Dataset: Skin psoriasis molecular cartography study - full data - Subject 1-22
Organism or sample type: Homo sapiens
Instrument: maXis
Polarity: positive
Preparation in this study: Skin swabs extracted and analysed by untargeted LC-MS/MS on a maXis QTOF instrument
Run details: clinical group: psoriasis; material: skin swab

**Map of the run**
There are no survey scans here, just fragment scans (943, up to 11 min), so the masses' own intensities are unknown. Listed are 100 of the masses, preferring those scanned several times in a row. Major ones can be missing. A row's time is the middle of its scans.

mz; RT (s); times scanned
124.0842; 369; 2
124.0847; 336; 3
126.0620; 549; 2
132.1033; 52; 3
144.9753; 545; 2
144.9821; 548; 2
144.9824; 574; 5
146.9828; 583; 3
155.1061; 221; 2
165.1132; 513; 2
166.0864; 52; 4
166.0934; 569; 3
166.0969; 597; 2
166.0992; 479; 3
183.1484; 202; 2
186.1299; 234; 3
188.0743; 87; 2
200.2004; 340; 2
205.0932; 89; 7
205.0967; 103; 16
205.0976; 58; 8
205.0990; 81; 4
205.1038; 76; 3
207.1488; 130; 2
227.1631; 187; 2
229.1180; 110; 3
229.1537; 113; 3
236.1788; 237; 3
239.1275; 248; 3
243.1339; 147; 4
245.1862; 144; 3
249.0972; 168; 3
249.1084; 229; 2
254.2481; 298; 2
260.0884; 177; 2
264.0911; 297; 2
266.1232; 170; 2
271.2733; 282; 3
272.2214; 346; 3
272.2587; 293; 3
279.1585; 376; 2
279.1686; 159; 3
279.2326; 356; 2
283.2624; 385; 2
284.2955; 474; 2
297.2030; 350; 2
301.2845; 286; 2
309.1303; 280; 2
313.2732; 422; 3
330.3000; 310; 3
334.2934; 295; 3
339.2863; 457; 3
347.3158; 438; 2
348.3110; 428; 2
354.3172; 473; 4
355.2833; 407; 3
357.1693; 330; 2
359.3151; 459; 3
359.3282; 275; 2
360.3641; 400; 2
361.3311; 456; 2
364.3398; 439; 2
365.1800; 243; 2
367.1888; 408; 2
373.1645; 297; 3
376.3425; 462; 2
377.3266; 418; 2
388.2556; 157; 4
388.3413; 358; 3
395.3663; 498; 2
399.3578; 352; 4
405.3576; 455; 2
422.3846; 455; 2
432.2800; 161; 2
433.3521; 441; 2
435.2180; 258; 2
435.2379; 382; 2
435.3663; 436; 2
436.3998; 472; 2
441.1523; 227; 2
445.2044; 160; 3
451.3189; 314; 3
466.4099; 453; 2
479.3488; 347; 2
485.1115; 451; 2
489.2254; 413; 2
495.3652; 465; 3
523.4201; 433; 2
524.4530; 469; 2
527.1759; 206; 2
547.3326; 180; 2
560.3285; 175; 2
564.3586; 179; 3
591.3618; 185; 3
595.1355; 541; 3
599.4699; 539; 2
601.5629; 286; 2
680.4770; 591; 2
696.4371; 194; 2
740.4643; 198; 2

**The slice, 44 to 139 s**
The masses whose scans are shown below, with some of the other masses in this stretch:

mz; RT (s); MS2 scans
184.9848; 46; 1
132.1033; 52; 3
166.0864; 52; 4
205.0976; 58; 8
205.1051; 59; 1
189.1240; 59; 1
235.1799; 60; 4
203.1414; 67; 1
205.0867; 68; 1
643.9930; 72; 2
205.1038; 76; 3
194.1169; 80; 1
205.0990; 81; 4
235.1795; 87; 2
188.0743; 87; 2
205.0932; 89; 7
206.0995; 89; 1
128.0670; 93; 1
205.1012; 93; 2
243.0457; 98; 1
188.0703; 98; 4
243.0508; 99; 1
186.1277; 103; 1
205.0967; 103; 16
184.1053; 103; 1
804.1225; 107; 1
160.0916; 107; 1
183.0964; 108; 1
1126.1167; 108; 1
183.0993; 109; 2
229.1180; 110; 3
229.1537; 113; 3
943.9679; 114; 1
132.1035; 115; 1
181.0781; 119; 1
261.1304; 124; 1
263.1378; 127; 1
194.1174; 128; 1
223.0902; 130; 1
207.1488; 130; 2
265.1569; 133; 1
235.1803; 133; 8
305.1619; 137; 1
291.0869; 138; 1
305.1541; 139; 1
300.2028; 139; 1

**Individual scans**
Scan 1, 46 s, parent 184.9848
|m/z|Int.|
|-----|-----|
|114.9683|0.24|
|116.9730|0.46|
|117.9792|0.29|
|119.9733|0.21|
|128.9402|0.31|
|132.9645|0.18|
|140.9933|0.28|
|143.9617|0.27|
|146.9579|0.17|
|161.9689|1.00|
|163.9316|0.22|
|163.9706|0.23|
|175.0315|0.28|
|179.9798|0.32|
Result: Likely inorganic or metal-containing ion. This scan alone may not settle the call.

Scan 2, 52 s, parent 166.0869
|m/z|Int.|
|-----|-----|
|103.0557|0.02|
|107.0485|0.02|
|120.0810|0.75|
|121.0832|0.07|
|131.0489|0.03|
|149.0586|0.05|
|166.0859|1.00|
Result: C9H11NO2, seen as [M+H]+. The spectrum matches Phenylalanine, NC(Cc1ccccc1)C(=O)O (MSI level 2). (Organic acids and derivatives / Carboxylic acids and derivatives).
Annotated peaks: 107.0485 C7H7O+ | 120.0810 C8H10N+ | 131.0489 C9H7O+ | 149.0586 C9H9O2+ | 166.0859 precursor

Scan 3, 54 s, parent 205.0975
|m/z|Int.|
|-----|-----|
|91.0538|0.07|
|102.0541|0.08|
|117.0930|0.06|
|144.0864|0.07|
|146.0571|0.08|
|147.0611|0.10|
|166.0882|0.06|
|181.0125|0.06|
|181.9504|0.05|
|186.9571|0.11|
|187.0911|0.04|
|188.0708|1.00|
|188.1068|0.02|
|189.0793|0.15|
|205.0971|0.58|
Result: C11H13N2O2+; most likely C11H12N2O2 as [M+H]+. No structure assigned.
Possible structures for C11H12N2O2 [M+H]+ (probability): Tryptophan, NC(Cc1c[nH]c2ccccc12)C(=O)O: 13% | something else: 87%
Annotated peaks: 91.0538 C7H7+ | 102.0541 C4H8NO2+ | 188.0708 C11H10NO2+ | 189.0793 C11H11NO2+• | 205.0971 precursor

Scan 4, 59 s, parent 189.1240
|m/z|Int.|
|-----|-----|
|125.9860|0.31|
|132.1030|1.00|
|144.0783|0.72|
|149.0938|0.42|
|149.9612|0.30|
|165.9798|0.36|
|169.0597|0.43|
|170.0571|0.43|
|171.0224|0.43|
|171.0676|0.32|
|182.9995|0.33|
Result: C8H17N2O3+; most likely C8H16N2O3 as [M+H]+. No structure assigned.

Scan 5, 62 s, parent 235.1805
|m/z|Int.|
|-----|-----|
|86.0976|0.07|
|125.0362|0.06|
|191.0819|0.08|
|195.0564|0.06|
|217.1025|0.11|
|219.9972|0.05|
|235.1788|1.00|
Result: Ion formula probably C14H23N2O+.

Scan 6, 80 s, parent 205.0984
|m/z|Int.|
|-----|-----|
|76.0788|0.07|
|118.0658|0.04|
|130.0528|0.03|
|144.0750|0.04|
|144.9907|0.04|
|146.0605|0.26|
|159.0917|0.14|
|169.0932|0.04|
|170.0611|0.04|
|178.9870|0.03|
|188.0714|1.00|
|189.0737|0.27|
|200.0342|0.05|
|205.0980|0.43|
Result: Level 3: C11H12N2O2 | [M+H]+ | Tryptophan or isomer | NC(Cc1c[nH]c2ccccc12)C(=O)O Could also be O=C(O)CNCc1c[nH]c2ccccc12. Compound class: Organoheterocyclic compounds > Indoles and derivatives.
Annotated peaks: 118.0658 C8H8N+ | 146.0605 C9H8NO+ | 159.0917 C10H11N2+ | 170.0611 C11H8NO+ | 188.0714 C11H10NO2+ | 205.0980 precursor

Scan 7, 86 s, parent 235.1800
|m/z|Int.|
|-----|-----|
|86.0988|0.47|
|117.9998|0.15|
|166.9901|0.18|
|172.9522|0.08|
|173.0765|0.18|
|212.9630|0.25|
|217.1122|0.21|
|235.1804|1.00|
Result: Ion formula probably C14H23N2O+.

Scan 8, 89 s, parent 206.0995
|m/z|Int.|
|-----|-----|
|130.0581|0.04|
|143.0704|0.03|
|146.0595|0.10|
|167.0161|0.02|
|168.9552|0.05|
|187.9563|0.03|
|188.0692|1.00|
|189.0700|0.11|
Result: Tentatively Tryptophan, NC(Cc1c[nH]c2ccccc12)C(=O)O (C11H12N2O2, [M+H]+). What was isolated is the M+1 isotope of that ion.

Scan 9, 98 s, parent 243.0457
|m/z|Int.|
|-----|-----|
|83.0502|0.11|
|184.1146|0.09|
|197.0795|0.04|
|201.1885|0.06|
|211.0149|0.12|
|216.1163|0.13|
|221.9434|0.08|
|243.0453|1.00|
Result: Ion formula probably C8H12NaO7+. Another ion of the same compound would help confirm this.

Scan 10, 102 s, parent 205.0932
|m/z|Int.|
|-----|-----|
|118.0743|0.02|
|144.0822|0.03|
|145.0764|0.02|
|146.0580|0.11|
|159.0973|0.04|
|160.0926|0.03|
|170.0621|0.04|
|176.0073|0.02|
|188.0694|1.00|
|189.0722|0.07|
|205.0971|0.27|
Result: Tentative formulas, best first: C9H12F3N2+ 0.43. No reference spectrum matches.

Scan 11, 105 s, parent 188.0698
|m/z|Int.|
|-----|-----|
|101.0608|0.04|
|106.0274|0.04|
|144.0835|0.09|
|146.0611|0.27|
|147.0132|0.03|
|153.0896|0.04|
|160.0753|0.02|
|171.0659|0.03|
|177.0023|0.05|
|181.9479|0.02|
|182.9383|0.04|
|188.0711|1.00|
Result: Composition C11H10NO2+; not identified further.

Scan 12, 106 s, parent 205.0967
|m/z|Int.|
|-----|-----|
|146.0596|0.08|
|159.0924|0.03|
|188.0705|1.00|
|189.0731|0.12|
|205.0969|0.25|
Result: Composition C11H13N2O2+; not identified further. Class: Indoles and derivatives.
Annotated peaks: 146.0596 C9H8NO+ | 188.0705 C11H10NO2+ | 205.0969 precursor

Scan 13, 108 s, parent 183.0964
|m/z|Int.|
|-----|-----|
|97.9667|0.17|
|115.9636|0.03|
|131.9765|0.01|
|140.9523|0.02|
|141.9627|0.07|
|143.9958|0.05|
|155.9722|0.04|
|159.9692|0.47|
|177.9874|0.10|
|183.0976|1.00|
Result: Likely inorganic or metal-containing ion.

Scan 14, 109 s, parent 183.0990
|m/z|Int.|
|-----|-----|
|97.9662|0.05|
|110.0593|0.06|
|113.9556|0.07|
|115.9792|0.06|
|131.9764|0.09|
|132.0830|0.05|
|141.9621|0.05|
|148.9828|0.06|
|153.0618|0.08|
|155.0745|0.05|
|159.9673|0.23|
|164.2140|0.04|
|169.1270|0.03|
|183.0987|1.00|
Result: Ion formula probably C6H11N6O+. This scan alone may not settle the call.

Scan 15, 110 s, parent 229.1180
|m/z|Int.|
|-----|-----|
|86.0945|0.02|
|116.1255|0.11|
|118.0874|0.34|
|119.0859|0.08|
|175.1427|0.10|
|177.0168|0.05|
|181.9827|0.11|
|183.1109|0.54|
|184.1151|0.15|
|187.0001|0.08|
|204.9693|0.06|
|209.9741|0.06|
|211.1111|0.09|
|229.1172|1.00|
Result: Composition C10H17N2O4+; not identified further. This scan alone may not settle the call.

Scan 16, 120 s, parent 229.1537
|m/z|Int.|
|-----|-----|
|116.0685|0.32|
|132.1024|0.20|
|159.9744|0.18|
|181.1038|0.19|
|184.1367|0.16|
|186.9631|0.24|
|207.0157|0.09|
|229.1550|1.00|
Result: Ion formula probably C11H21N2O3+. This scan alone may not settle the call.

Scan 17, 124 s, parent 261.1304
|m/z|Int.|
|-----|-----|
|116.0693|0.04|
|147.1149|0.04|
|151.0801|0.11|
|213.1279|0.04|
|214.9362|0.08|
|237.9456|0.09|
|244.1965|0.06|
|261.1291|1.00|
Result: Ion formula probably C10H22NaO6+. Another ion of the same compound would help confirm this.

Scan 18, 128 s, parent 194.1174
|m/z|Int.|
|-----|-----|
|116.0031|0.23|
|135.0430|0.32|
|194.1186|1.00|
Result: Ion formula probably C11H16NO2+. This scan alone may not settle the call.
Annotated peaks: 135.0430 C8H7O2+ | 194.1186 precursor

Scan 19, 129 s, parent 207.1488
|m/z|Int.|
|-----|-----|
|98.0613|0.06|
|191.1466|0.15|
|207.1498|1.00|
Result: Ion formula probably C12H19N2O+. This scan alone may not settle the call.

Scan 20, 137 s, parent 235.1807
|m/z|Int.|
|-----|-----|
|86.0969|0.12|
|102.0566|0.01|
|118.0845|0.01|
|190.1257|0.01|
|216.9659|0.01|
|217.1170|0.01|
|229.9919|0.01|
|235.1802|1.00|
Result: C14H23N2O+; most likely C14H22N2O as [M+H]+. No structure assigned. Class: Benzene and substituted derivatives.
Annotated peaks: 86.0969 C5H12N+ | 235.1802 precursor

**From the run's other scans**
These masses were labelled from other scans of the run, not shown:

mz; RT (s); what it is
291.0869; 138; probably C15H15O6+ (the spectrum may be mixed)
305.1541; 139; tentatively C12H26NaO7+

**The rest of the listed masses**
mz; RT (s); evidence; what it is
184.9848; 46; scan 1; probably an inorganic or metal-containing ion
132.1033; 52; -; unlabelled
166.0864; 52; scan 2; putatively Phenylalanine, C9H11NO2 [M+H]+
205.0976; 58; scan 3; probably C11H12N2O2 [M+H]+
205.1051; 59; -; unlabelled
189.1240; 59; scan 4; probably C8H16N2O3 [M+H]+
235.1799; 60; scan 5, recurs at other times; tentatively C14H23N2O+ (perhaps background, or a peak's tail)
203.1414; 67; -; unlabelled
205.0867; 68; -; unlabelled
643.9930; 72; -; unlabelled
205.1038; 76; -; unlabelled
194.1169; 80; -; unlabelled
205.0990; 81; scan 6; tentatively Tryptophan or an isomer, C11H12N2O2 [M+H]+
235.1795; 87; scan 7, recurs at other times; tentatively C14H23N2O+ (perhaps background, or a peak's tail)
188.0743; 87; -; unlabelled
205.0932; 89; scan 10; unlabelled
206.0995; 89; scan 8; perhaps an isotope peak of C11H13N2O2+
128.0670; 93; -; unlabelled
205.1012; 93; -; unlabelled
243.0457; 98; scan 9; tentatively C8H12NaO7+
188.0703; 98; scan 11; probably C11H10NO2+
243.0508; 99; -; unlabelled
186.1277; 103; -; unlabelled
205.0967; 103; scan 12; C11H13N2O2+
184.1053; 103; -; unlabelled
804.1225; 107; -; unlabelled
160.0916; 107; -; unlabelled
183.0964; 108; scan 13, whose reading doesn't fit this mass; unlabelled
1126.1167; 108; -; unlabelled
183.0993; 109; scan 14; tentatively C6H11N6O+
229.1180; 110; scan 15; probably C10H17N2O4+
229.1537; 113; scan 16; tentatively C11H21N2O3+
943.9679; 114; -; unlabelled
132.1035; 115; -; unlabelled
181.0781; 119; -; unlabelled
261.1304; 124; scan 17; tentatively C10H22NaO6+
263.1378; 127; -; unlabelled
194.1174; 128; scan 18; tentatively C11H16NO2+
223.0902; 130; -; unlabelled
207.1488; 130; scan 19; tentatively C12H19N2O+
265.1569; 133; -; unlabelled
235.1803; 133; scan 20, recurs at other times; probably C14H22N2O [M+H]+ (perhaps background, or a peak's tail)
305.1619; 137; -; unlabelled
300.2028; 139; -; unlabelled